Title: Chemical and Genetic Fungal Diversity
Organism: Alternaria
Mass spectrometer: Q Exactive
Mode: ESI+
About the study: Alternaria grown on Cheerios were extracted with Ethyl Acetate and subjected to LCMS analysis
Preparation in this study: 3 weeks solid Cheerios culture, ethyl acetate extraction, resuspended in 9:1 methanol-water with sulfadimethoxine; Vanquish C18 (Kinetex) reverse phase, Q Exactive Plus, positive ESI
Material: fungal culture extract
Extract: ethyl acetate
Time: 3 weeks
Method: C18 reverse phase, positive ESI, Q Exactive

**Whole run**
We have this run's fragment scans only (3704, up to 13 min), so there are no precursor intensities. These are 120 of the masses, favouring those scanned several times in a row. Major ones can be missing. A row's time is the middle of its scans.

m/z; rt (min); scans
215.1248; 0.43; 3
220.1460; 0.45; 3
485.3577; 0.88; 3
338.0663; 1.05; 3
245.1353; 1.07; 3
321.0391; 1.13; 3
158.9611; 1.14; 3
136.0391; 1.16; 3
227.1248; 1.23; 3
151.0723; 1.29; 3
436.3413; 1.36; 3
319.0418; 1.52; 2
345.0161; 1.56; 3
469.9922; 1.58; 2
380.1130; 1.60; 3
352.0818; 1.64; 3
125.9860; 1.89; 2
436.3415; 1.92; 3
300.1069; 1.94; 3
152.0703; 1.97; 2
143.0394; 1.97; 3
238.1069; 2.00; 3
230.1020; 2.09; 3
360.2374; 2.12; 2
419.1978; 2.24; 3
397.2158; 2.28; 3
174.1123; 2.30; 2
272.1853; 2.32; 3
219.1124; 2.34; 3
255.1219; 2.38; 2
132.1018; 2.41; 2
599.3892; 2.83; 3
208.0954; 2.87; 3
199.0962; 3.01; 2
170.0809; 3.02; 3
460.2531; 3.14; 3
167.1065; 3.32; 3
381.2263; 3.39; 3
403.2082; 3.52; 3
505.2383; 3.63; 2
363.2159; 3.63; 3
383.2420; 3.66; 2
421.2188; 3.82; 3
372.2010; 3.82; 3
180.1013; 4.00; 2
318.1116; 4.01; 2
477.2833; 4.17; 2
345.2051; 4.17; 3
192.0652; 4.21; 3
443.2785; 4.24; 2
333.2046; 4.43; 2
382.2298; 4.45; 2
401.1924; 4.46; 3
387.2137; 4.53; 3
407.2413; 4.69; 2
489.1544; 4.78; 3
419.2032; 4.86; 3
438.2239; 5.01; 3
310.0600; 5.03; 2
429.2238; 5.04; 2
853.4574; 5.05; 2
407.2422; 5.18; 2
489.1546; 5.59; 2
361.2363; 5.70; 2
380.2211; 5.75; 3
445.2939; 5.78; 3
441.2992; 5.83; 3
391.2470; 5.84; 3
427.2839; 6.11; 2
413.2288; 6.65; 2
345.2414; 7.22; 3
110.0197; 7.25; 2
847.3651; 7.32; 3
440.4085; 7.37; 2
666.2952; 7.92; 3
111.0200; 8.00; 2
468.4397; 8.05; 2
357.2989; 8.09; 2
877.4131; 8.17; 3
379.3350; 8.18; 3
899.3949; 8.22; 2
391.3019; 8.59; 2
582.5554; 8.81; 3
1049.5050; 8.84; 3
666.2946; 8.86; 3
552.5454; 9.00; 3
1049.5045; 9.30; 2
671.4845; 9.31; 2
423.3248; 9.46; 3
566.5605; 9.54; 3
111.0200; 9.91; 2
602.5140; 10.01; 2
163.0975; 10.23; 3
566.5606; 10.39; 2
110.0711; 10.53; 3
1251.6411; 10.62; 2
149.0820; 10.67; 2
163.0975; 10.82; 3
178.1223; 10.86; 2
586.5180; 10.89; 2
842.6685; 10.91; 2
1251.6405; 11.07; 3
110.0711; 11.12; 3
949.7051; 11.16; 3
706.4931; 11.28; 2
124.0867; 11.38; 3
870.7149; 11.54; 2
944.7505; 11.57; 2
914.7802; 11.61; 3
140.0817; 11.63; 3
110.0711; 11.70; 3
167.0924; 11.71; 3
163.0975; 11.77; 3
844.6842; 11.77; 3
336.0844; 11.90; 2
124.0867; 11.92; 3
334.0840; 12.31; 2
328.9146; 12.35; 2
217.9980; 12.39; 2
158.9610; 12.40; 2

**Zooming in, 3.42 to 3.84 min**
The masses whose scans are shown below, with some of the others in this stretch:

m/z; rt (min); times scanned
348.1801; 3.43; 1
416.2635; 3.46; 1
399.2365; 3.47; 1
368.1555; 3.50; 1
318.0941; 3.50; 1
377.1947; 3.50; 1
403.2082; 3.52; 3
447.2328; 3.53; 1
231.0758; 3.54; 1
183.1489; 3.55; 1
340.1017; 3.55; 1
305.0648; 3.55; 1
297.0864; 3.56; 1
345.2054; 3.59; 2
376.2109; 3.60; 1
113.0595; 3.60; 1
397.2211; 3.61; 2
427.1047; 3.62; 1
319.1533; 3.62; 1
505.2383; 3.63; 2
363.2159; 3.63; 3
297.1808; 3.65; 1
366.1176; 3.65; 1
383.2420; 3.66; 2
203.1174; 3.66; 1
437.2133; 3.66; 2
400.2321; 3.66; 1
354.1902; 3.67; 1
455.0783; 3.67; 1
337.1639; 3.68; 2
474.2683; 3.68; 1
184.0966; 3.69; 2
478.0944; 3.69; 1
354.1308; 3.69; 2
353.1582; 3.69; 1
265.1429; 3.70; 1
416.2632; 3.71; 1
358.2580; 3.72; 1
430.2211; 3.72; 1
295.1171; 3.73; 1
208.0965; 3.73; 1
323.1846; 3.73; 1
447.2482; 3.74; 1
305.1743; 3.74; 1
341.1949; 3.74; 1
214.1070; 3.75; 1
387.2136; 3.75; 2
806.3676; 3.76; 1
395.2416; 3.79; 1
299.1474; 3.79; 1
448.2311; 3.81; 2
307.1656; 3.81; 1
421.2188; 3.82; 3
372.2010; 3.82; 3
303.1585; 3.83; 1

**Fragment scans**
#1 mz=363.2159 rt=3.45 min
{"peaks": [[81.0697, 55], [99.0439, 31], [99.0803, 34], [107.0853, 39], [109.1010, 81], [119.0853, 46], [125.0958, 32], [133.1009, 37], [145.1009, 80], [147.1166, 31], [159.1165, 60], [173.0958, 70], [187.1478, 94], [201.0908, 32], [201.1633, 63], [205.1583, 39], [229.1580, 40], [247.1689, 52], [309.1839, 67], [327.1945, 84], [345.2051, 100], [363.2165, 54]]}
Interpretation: Ion formula C21H31O5+; adduct and structure open.
Annotated peaks: m/z 81.0697 C6H9+; m/z 99.0439 C5H7O2+; m/z 99.0803 C6H11O+; m/z 107.0853 C8H11+; m/z 109.1010 C8H13+; m/z 119.0853 C9H11+; m/z 125.0958 C8H13O+; m/z 133.1009 C10H13+; m/z 145.1009 C11H13+; m/z 147.1166 C11H15+; m/z 159.1165 C12H15+; m/z 173.0958 C12H13O+; m/z 187.1478 C14H19+; m/z 201.0908 C13H13O2+; m/z 201.1633 C15H21+; m/z 205.1583 C14H21O+; m/z 229.1580 C16H21O+; m/z 247.1689 C16H23O2+; m/z 309.1839 C21H25O2+ loss of 3 H2O; m/z 327.1945 C21H27O3+ loss of 2 H2O; m/z 345.2051 C21H29O4+ loss of H2O; m/z 363.2165 C21H31O5+ precursor

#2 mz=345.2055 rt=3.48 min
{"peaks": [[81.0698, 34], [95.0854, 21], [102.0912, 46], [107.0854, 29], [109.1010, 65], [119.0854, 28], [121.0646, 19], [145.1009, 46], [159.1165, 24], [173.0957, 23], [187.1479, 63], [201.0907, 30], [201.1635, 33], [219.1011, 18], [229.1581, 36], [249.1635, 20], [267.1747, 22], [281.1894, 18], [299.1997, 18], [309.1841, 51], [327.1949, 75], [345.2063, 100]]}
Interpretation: Ion formula C21H29O4+; adduct and structure open.
Annotated peaks: m/z 81.0698 C6H9+; m/z 95.0854 C7H11+; m/z 107.0854 C8H11+; m/z 109.1010 C8H13+; m/z 119.0854 C9H11+; m/z 121.0646 C8H9O+; m/z 145.1009 C11H13+; m/z 159.1165 C12H15+; m/z 173.0957 C12H13O+; m/z 187.1479 C14H19+; m/z 201.0907 C13H13O2+; m/z 201.1635 C15H21+; m/z 219.1011 C13H15O3+; m/z 229.1581 C16H21O+; m/z 249.1635 C19H21+; m/z 267.1747 C19H23O+ loss of C2H6O3; m/z 281.1894 C20H25O+ loss of CH2O2 + H2O; m/z 299.1997 C20H27O2+ loss of CH2O2; m/z 309.1841 C21H25O2+ loss of 2 H2O; m/z 327.1949 C21H27O3+ loss of H2O; m/z 345.2063 C21H29O4+ precursor

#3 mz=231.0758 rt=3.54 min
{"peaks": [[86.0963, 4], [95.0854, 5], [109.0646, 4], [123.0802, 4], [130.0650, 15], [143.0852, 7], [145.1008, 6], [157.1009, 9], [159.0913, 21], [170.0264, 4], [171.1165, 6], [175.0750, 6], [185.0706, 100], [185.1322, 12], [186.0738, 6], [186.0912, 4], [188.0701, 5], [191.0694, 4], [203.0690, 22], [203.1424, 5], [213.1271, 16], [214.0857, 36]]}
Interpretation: Ion formula C12H11N2O3+; adduct and structure open.
Annotated peaks: m/z 130.0650 C9H8N+; m/z 143.0852 C11H11+ loss of CN2O3; m/z 159.0913 C10H11N2+ loss of C2O3; m/z 175.0750 C11H11O2+ loss of CN2O; m/z 185.0706 C11H9N2O+ loss of CH2O2; m/z 188.0701 C11H10NO2+ loss of HNCO; m/z 191.0694 C11H11O3+ loss of CN2

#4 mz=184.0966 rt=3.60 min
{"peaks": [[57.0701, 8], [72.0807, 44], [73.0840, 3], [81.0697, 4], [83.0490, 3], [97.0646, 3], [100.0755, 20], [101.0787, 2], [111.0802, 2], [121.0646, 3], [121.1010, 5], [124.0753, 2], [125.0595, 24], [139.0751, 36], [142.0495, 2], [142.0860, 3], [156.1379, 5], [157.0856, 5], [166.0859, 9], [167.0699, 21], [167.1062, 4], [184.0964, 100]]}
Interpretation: Ion formula C9H14NO3+; adduct and structure open.
Annotated peaks: m/z 57.0701 C4H9+; m/z 72.0807 C4H10N+; m/z 81.0697 C6H9+; m/z 83.0490 C5H7O+; m/z 97.0646 C6H9O+ loss of C3H5NO2; m/z 100.0755 C5H10NO+ loss of C4H4O2; m/z 111.0802 C7H11O+ loss of C2H3NO2; m/z 121.0646 C8H9O+ loss of CH5NO2; m/z 124.0753 C7H10NO+ loss of C2H4O2; m/z 125.0595 C7H9O2+ loss of C2H5NO; m/z 139.0751 C8H11O2+ loss of CH3NO; m/z 142.0495 C6H8NO3+ loss of C3H6; m/z 142.0860 C7H12NO2+ loss of C2H2O; m/z 157.0856 C8H13O3+ loss of HCN; m/z 166.0859 C9H12NO2+ loss of H2O; m/z 167.0699 C9H11O3+ loss of NH3; m/z 184.0964 C9H14NO3+ precursor

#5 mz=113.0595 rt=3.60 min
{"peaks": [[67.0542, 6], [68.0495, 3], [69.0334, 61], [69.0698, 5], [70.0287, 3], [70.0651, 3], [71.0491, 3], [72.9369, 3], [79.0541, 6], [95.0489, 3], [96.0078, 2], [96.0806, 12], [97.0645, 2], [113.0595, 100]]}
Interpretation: Ion formula C6H9O2+; adduct and structure open.
Annotated peaks: m/z 67.0542 C5H7+ loss of CH2O2; m/z 69.0334 C4H5O+ loss of C2H4O; m/z 69.0698 C5H9+ loss of CO2; m/z 71.0491 C4H7O+ loss of C2H2O; m/z 95.0489 C6H7O+ loss of H2O; m/z 113.0595 C6H9O2+ precursor
Ranked candidates for C6H10O3 [M+H-H2O]+: (Hydroxyethyl)methacrylate, C=C(C)C(=O)OCCO, p=39%; none of these, p=61%

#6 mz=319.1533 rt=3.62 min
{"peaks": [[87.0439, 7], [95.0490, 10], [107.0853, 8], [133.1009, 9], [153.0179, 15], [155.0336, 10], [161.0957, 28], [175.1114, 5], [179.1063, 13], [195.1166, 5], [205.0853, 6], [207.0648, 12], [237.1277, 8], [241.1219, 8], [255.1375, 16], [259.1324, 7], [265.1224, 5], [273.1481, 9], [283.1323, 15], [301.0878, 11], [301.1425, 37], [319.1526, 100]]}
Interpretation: Ion formula probably C18H23O5+.
Annotated peaks: m/z 87.0439 C4H7O2+; m/z 95.0490 C6H7O+; m/z 107.0853 C8H11+; m/z 133.1009 C10H13+; m/z 153.0179 C7H5O4+; m/z 155.0336 C7H7O4+; m/z 161.0957 C11H13O+; m/z 175.1114 C12H15O+; m/z 179.1063 C11H15O2+; m/z 195.1166 C15H15+; m/z 205.0853 C12H13O3+; m/z 207.0648 C11H11O4+; m/z 237.1277 C17H17O+; m/z 241.1219 C16H17O2+ loss of C2H6O3; m/z 255.1375 C17H19O2+ loss of CH2O2 + H2O; m/z 259.1324 C16H19O3+ loss of C2H4O2; m/z 265.1224 C18H17O2+ loss of 3 H2O; m/z 273.1481 C17H21O3+ loss of CH2O2; m/z 283.1323 C18H19O3+ loss of 2 H2O; m/z 301.1425 C18H21O4+ loss of H2O; m/z 319.1526 C18H23O5+ precursor

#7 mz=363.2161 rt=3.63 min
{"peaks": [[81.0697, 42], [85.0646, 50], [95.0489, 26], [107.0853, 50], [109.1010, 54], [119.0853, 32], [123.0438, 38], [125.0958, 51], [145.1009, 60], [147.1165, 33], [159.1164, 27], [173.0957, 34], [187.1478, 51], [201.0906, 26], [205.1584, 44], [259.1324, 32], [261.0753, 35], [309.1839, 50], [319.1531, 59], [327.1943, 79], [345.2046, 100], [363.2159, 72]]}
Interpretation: Ion formula C21H31O5+; adduct and structure open.
Annotated peaks: m/z 81.0697 C6H9+; m/z 85.0646 C5H9O+; m/z 95.0489 C6H7O+; m/z 107.0853 C8H11+; m/z 109.1010 C8H13+; m/z 119.0853 C9H11+; m/z 123.0438 C7H7O2+; m/z 125.0958 C8H13O+; m/z 145.1009 C11H13+; m/z 147.1165 C11H15+; m/z 159.1164 C12H15+; m/z 173.0957 C12H13O+; m/z 187.1478 C14H19+; m/z 201.0906 C13H13O2+; m/z 205.1584 C14H21O+; m/z 259.1324 C16H19O3+; m/z 309.1839 C21H25O2+ loss of 3 H2O; m/z 319.1531 C18H23O5+ loss of C3H8; m/z 327.1943 C21H27O3+ loss of 2 H2O; m/z 345.2046 C21H29O4+ loss of H2O; m/z 363.2159 C21H31O5+ precursor

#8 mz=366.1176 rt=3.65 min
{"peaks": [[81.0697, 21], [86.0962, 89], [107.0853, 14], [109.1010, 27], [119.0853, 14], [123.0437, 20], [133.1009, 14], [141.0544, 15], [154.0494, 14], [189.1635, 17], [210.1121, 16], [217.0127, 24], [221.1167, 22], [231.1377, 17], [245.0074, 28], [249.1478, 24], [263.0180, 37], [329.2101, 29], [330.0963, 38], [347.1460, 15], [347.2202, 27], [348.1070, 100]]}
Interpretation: Ion formula probably C17H20NO8+.
Annotated peaks: m/z 81.0697 C6H9+; m/z 86.0962 C5H12N+; m/z 107.0853 C8H11+; m/z 109.1010 C8H13+; m/z 119.0853 C9H11+; m/z 123.0437 C7H7O2+; m/z 133.1009 C10H13+; m/z 141.0544 C7H9O3+; m/z 154.0494 C7H8NO3+; m/z 210.1121 C11H16NO3+; m/z 221.1167 C13H17O3+; m/z 231.1377 C15H19O2+; m/z 263.0180 C12H7O7+; m/z 330.0963 C17H16NO6+ loss of 2 H2O; m/z 348.1070 C17H18NO7+ loss of H2O

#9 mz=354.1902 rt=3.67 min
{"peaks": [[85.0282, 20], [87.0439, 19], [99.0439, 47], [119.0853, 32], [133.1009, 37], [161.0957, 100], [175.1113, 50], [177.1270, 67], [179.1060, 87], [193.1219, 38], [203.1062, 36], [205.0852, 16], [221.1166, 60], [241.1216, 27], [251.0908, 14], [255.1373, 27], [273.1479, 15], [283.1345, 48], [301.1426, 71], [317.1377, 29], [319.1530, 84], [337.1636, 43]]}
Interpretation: Ion C18H28NO6+, likely [M+NH4]+ of C18H24O6; structure open.
Annotated peaks: m/z 85.0282 C4H5O2+; m/z 87.0439 C4H7O2+; m/z 99.0439 C5H7O2+; m/z 119.0853 C9H11+; m/z 133.1009 C10H13+; m/z 161.0957 C11H13O+; m/z 175.1113 C12H15O+; m/z 177.1270 C12H17O+; m/z 179.1060 C11H15O2+; m/z 193.1219 C12H17O2+; m/z 203.1062 C13H15O2+; m/z 205.0852 C12H13O3+; m/z 221.1166 C13H17O3+; m/z 241.1216 C16H17O2+; m/z 251.0908 C13H15O5+; m/z 255.1373 C17H19O2+; m/z 273.1479 C17H21O3+; m/z 301.1426 C18H21O4+ loss of 2 H2O + NH3; m/z 319.1530 C18H23O5+ loss of H2O + NH3; m/z 337.1636 C18H25O6+ loss of NH3

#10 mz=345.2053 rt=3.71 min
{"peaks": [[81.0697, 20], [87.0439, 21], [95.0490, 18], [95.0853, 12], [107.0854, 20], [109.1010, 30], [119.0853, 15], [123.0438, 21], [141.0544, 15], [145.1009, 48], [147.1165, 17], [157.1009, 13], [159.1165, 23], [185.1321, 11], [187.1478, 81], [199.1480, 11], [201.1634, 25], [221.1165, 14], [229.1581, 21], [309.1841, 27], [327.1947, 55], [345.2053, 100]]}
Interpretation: Ion formula C21H29O4+; adduct and structure open.
Annotated peaks: m/z 81.0697 C6H9+; m/z 87.0439 C4H7O2+; m/z 95.0490 C6H7O+; m/z 95.0853 C7H11+; m/z 107.0854 C8H11+; m/z 109.1010 C8H13+; m/z 119.0853 C9H11+; m/z 123.0438 C7H7O2+; m/z 141.0544 C7H9O3+; m/z 145.1009 C11H13+; m/z 147.1165 C11H15+; m/z 157.1009 C12H13+; m/z 159.1165 C12H15+; m/z 185.1321 C14H17+; m/z 187.1478 C14H19+; m/z 199.1480 C15H19+; m/z 201.1634 C15H21+; m/z 221.1165 C13H17O3+; m/z 229.1581 C16H21O+; m/z 309.1841 C21H25O2+ loss of 2 H2O; m/z 327.1947 C21H27O3+ loss of H2O; m/z 345.2053 C21H29O4+ precursor

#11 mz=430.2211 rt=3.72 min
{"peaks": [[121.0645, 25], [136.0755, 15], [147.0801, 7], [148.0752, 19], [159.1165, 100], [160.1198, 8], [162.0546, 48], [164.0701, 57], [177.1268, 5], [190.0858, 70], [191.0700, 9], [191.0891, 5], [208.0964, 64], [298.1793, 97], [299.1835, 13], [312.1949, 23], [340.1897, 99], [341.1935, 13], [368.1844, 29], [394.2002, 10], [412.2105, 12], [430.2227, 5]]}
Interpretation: Ion formula C24H32NO6+; adduct and structure open.
Annotated peaks: m/z 121.0645 C8H9O+; m/z 136.0755 C8H10NO+; m/z 147.0801 C10H11O+; m/z 148.0752 C9H10NO+; m/z 159.1165 C12H15+; m/z 162.0546 C9H8NO2+; m/z 164.0701 C9H10NO2+; m/z 177.1268 C12H17O+; m/z 190.0858 C11H12NO2+; m/z 191.0700 C11H11O3+; m/z 208.0964 C11H14NO3+; m/z 298.1793 C19H24NO2+; m/z 312.1949 C20H26NO2+; m/z 340.1897 C21H26NO3+ loss of C3H6O3; m/z 368.1844 C22H26NO4+ loss of C2H6O2; m/z 394.2002 C24H28NO4+ loss of 2 H2O; m/z 412.2105 C24H30NO5+ loss of H2O; m/z 430.2227 C24H32NO6+ precursor

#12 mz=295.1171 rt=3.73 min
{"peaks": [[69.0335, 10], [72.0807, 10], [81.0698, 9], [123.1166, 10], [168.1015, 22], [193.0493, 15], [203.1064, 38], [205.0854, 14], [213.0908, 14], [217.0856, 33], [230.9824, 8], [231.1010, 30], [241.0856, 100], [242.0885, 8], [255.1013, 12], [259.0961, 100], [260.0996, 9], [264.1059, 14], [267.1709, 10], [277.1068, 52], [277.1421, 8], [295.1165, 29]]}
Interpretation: Ion C15H19O6+, likely [M+H]+ of C15H18O6; structure open.
Annotated peaks: m/z 69.0335 C4H5O+; m/z 81.0698 C6H9+; m/z 123.1166 C9H15+; m/z 193.0493 C10H9O4+; m/z 203.1064 C13H15O2+ loss of C2H4O4; m/z 205.0854 C12H13O3+ loss of C3H6O3; m/z 213.0908 C14H13O2+; m/z 217.0856 C13H13O3+ loss of C2H6O3; m/z 231.1010 C14H15O3+ loss of CH2O2 + H2O; m/z 241.0856 C15H13O3+ loss of 3 H2O; m/z 259.0961 C15H15O4+ loss of 2 H2O; m/z 277.1068 C15H17O5+ loss of H2O; m/z 295.1165 C15H19O6+ precursor
Ranked candidates for C15H18O6 [M+H]+: COc1cc(O)c2c(c1)C1CC(O)C(O)CC1(C)OC2=O, p=29%; Scytalol A, COc1cc(O)c2c(c1)C(O)C1CC(C)(O)OCC1C2=O, p=3%; none of these, p=68%

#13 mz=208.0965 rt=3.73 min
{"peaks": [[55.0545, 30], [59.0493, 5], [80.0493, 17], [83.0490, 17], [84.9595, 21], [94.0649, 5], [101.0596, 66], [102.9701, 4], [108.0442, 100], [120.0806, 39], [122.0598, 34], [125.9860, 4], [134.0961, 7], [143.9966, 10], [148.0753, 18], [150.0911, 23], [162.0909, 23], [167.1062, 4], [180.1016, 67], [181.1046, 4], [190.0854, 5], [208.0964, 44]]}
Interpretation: Ion formula C11H14NO3+; adduct and structure open.
Annotated peaks: m/z 55.0545 C4H7+; m/z 59.0493 C3H7O+; m/z 80.0493 C5H6N+; m/z 83.0490 C5H7O+; m/z 94.0649 C6H8N+; m/z 101.0596 C5H9O2+; m/z 108.0442 C6H6NO+; m/z 120.0806 C8H10N+ loss of C3H4O3; m/z 122.0598 C7H8NO+ loss of C4H6O2; m/z 134.0961 C9H12N+ loss of C2H2O3; m/z 148.0753 C9H10NO+ loss of C2H4O2; m/z 150.0911 C9H12NO+ loss of C2H2O2; m/z 162.0909 C10H12NO+ loss of CH2O2; m/z 180.1016 C10H14NO2+ loss of CO; m/z 190.0854 C11H12NO2+ loss of H2O; m/z 208.0964 C11H14NO3+ precursor

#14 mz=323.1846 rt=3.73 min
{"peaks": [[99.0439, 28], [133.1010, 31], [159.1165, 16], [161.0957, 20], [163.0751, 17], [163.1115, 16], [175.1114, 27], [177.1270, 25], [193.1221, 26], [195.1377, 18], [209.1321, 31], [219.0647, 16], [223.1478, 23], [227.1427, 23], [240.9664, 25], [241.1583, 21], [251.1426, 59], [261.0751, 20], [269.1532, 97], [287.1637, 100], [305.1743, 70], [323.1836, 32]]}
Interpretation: Ion formula C18H27O5+; adduct and structure open.
Annotated peaks: m/z 99.0439 C5H7O2+; m/z 133.1010 C10H13+; m/z 159.1165 C12H15+; m/z 161.0957 C11H13O+; m/z 163.0751 C10H11O2+; m/z 163.1115 C11H15O+; m/z 175.1114 C12H15O+; m/z 177.1270 C12H17O+; m/z 193.1221 C12H17O2+; m/z 195.1377 C12H19O2+; m/z 209.1321 C16H17+; m/z 223.1478 C17H19+; m/z 227.1427 C16H19O+; m/z 241.1583 C17H21O+; m/z 251.1426 C18H19O+; m/z 269.1532 C18H21O2+ loss of 3 H2O; m/z 287.1637 C18H23O3+ loss of 2 H2O; m/z 305.1743 C18H25O4+ loss of H2O; m/z 323.1836 C18H27O5+ precursor

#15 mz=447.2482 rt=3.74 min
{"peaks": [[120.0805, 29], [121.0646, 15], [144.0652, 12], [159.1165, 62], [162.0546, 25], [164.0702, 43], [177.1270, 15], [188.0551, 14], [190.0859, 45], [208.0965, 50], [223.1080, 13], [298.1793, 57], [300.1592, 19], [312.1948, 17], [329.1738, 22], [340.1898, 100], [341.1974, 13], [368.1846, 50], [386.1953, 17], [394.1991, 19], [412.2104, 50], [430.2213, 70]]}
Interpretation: Ion C24H35N2O6+, likely [M+NH4]+ of C24H31NO6; structure open.
Annotated peaks: m/z 120.0805 C8H10N+; m/z 121.0646 C8H9O+; m/z 144.0652 C6H10NO3+; m/z 159.1165 C12H15+; m/z 162.0546 C9H8NO2+; m/z 164.0702 C9H10NO2+; m/z 177.1270 C12H17O+; m/z 188.0551 C7H10NO5+; m/z 190.0859 C11H12NO2+; m/z 208.0965 C11H14NO3+; m/z 223.1080 C11H15N2O3+; m/z 298.1793 C19H24NO2+; m/z 300.1592 C18H22NO3+; m/z 312.1948 C20H26NO2+; m/z 329.1738 C20H25O4+; m/z 340.1898 C21H26NO3+; m/z 341.1974 C21H27NO3+•; m/z 368.1846 C22H26NO4+; m/z 386.1953 C22H28NO5+ loss of C2H7NO; m/z 412.2104 C24H30NO5+ loss of H2O + NH3; m/z 430.2213 C24H32NO6+ loss of NH3

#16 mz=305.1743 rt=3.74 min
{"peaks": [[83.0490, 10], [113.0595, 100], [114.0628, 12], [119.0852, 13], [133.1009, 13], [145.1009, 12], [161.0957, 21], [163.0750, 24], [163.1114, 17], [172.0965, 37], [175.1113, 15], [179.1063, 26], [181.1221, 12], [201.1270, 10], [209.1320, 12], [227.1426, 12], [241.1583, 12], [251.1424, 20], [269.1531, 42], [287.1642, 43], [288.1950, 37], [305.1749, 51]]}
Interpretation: Ion formula C18H25O4+; adduct and structure open.
Annotated peaks: m/z 83.0490 C5H7O+; m/z 113.0595 C6H9O2+; m/z 119.0852 C9H11+; m/z 133.1009 C10H13+; m/z 145.1009 C11H13+; m/z 161.0957 C11H13O+; m/z 163.0750 C10H11O2+; m/z 163.1114 C11H15O+; m/z 175.1113 C12H15O+; m/z 179.1063 C11H15O2+; m/z 181.1221 C11H17O2+; m/z 201.1270 C14H17O+; m/z 209.1320 C16H17+; m/z 227.1426 C16H19O+ loss of C2H6O3; m/z 241.1583 C17H21O+ loss of CH2O2 + H2O; m/z 251.1424 C18H19O+ loss of 3 H2O; m/z 269.1531 C18H21O2+ loss of 2 H2O; m/z 287.1642 C18H23O3+ loss of H2O; m/z 305.1749 C18H25O4+ precursor

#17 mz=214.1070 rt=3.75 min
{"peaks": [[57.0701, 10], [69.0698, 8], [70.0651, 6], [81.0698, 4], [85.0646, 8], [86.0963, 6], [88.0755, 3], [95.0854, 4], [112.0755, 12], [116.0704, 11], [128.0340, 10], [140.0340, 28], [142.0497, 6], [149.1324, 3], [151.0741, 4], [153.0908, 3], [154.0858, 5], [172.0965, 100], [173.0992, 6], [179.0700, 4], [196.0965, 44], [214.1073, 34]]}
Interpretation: Ion formula C10H16NO4+; adduct and structure open.
Annotated peaks: m/z 57.0701 C4H9+; m/z 69.0698 C5H9+; m/z 70.0651 C4H8N+; m/z 81.0698 C6H9+; m/z 85.0646 C5H9O+; m/z 86.0963 C5H12N+; m/z 112.0755 C6H10NO+; m/z 116.0704 C5H10NO2+ loss of C5H6O2; m/z 128.0340 C5H6NO3+ loss of C5H10O; m/z 140.0340 C6H6NO3+ loss of C4H10O; m/z 142.0497 C6H8NO3+ loss of C4H8O; m/z 154.0858 C8H12NO2+ loss of C2H4O2; m/z 172.0965 C8H14NO3+ loss of C2H2O; m/z 179.0700 C10H11O3+ loss of H2O + NH3; m/z 196.0965 C10H14NO3+ loss of H2O; m/z 214.1073 C10H16NO4+ precursor

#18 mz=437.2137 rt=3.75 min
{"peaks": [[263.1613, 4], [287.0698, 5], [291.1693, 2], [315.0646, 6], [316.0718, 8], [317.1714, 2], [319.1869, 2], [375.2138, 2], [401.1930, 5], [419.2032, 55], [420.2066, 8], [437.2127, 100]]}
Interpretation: Ion C21H34NaO8+, likely [M+Na]+ of C21H34O8; structure open.
Annotated peaks: m/z 263.1613 C14H24NaO3+; m/z 419.2032 C21H32NaO7+ loss of H2O; m/z 437.2127 C21H34NaO8+ precursor

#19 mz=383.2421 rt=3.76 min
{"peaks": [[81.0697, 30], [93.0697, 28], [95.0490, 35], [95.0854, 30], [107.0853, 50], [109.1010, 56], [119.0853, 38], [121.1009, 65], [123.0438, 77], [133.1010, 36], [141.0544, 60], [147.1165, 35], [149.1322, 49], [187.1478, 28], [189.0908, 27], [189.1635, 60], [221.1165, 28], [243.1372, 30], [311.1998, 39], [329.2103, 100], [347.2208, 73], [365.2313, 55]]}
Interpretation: Ion formula C21H35O6+; adduct and structure open.
Annotated peaks: m/z 81.0697 C6H9+; m/z 93.0697 C7H9+; m/z 95.0490 C6H7O+; m/z 95.0854 C7H11+; m/z 107.0853 C8H11+; m/z 109.1010 C8H13+; m/z 119.0853 C9H11+; m/z 123.0438 C7H7O2+; m/z 133.1010 C10H13+; m/z 141.0544 C7H9O3+; m/z 147.1165 C11H15+; m/z 149.1322 C11H17+; m/z 187.1478 C14H19+; m/z 189.0908 C12H13O2+; m/z 189.1635 C14H21+; m/z 221.1165 C13H17O3+; m/z 311.1998 C21H27O2+; m/z 329.2103 C21H29O3+ loss of 3 H2O; m/z 347.2208 C21H31O4+ loss of 2 H2O; m/z 365.2313 C21H33O5+ loss of H2O

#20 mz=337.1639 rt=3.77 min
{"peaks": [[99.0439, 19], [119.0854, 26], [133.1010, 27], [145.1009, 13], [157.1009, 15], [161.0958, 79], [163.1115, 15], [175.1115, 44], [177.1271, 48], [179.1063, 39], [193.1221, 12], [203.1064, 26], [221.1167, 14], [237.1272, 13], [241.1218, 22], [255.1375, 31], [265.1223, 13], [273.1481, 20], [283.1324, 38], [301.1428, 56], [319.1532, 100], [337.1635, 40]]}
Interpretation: Ion formula C18H25O6+; adduct and structure open.
Annotated peaks: m/z 99.0439 C5H7O2+; m/z 119.0854 C9H11+; m/z 133.1010 C10H13+; m/z 145.1009 C11H13+; m/z 157.1009 C12H13+; m/z 161.0958 C11H13O+; m/z 163.1115 C11H15O+; m/z 175.1115 C12H15O+; m/z 177.1271 C12H17O+; m/z 179.1063 C11H15O2+; m/z 193.1221 C12H17O2+; m/z 203.1064 C13H15O2+; m/z 221.1167 C13H17O3+; m/z 237.1272 C17H17O+; m/z 241.1218 C16H17O2+; m/z 255.1375 C17H19O2+; m/z 265.1223 C18H17O2+; m/z 273.1481 C17H21O3+ loss of CH2O2 + H2O; m/z 283.1324 C18H19O3+ loss of 3 H2O; m/z 301.1428 C18H21O4+ loss of 2 H2O; m/z 319.1532 C18H23O5+ loss of H2O; m/z 337.1635 C18H25O6+ precursor

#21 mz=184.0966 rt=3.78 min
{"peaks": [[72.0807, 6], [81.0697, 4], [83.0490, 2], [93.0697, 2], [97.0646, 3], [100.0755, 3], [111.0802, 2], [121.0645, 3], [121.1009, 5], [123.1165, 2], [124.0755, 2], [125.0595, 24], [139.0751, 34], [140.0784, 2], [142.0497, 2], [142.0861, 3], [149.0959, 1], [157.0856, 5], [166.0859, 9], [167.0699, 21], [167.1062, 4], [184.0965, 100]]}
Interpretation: Ion C9H14NO3+, likely [M+H]+ of C9H13NO3; structure open.
Annotated peaks: m/z 72.0807 C4H10N+; m/z 81.0697 C6H9+; m/z 83.0490 C5H7O+; m/z 93.0697 C7H9+ loss of C2H5NO3; m/z 97.0646 C6H9O+ loss of C3H5NO2; m/z 100.0755 C5H10NO+ loss of C4H4O2; m/z 111.0802 C7H11O+ loss of C2H3NO2; m/z 121.0645 C8H9O+ loss of CH5NO2; m/z 124.0755 C7H10NO+ loss of C2H4O2; m/z 125.0595 C7H9O2+ loss of C2H5NO; m/z 139.0751 C8H11O2+ loss of CH3NO; m/z 142.0497 C6H8NO3+ loss of C3H6; m/z 142.0861 C7H12NO2+ loss of C2H2O; m/z 157.0856 C8H13O3+ loss of HCN; m/z 166.0859 C9H12NO2+ loss of H2O; m/z 167.0699 C9H11O3+ loss of NH3; m/z 184.0965 C9H14NO3+ precursor
Ranked candidates for C9H13NO3 [M+H]+: 3-Aipta, CC(=O)C1=C(O)C(C(C)C)NC1=O, p=15%; none of these, p=85%

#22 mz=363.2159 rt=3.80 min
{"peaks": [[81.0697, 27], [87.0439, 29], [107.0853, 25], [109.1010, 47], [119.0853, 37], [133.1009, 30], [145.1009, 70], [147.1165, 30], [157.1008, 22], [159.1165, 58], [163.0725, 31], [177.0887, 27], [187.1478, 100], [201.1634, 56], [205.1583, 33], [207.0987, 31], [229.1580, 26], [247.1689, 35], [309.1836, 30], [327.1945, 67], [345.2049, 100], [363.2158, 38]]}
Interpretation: Ion formula C21H31O5+; adduct and structure open.
Annotated peaks: m/z 81.0697 C6H9+; m/z 87.0439 C4H7O2+; m/z 107.0853 C8H11+; m/z 109.1010 C8H13+; m/z 119.0853 C9H11+; m/z 133.1009 C10H13+; m/z 145.1009 C11H13+; m/z 147.1165 C11H15+; m/z 157.1008 C12H13+; m/z 159.1165 C12H15+; m/z 187.1478 C14H19+; m/z 201.1634 C15H21+; m/z 205.1583 C14H21O+; m/z 229.1580 C16H21O+; m/z 247.1689 C16H23O2+; m/z 309.1836 C21H25O2+ loss of 3 H2O; m/z 327.1945 C21H27O3+ loss of 2 H2O; m/z 345.2049 C21H29O4+ loss of H2O; m/z 363.2158 C21H31O5+ precursor

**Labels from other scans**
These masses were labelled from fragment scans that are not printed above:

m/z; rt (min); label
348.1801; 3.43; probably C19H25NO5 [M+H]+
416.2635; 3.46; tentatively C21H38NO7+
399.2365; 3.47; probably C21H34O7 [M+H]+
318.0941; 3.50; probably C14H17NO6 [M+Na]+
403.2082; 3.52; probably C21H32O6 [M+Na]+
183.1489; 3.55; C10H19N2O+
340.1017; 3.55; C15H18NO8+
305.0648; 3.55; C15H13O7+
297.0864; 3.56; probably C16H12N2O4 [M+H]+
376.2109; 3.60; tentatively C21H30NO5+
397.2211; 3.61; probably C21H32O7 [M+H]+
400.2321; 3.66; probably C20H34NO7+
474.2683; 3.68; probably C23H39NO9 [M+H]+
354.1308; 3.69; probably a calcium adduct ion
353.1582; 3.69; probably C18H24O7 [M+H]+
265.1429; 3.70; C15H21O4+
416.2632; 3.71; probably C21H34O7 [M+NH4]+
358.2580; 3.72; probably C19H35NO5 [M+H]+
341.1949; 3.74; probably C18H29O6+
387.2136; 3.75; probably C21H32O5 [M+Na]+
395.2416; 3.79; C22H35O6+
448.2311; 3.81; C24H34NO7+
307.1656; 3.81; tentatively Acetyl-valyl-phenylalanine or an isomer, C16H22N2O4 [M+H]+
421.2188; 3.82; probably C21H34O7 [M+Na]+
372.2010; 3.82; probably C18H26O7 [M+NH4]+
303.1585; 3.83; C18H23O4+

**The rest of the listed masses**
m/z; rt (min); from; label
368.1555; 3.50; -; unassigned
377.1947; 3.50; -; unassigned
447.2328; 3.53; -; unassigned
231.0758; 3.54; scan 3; C12H11N2O3+
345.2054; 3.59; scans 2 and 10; C21H29O4+
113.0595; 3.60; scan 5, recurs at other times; C6H9O2+ (perhaps background, or a peak's tail)
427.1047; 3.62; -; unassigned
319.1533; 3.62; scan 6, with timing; probably [M+H-H2O]+ of the molecule that gives 354.1902 (C18H24O6)
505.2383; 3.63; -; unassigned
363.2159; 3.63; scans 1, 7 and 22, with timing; probably [M+H-2H2O]+ of the molecule that gives 416.2632 (C21H34O7)
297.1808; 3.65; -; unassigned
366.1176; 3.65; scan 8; tentatively C17H20NO8+
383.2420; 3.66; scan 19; C21H35O6+
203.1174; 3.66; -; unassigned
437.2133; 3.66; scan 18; probably C21H34O8 [M+Na]+
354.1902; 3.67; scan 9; probably C18H24O6 [M+NH4]+
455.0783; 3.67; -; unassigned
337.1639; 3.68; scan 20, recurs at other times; C18H25O6+ (perhaps background, or a peak's tail)
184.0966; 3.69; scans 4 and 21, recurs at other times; probably C9H13NO3 [M+H]+ (perhaps background, or a peak's tail)
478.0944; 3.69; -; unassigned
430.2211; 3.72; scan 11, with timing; probably [M+H]+ of the molecule that gives 447.2482 (C24H31NO6)
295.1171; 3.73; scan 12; probably C15H18O6 [M+H]+
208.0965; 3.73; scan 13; C11H14NO3+
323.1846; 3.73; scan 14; C18H27O5+
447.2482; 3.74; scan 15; probably C24H31NO6 [M+NH4]+
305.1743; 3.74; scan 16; C18H25O4+
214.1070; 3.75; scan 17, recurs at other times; C10H16NO4+ (perhaps background, or a peak's tail)
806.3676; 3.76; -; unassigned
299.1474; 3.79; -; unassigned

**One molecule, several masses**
- At 3.67 min, 2 masses probably come from one molecule, C18H24O6: 354.1902 [M+NH4]+ and 319.1533 [M+H-H2O]+.
- At 3.71 min, 2 masses probably come from one molecule, C21H34O7: 416.2632 [M+NH4]+ and 363.2159 [M+H-2H2O]+.
- At 3.74 min, 2 masses probably come from one molecule, C24H31NO6: 447.2482 [M+NH4]+ and 430.2211 [M+H]+.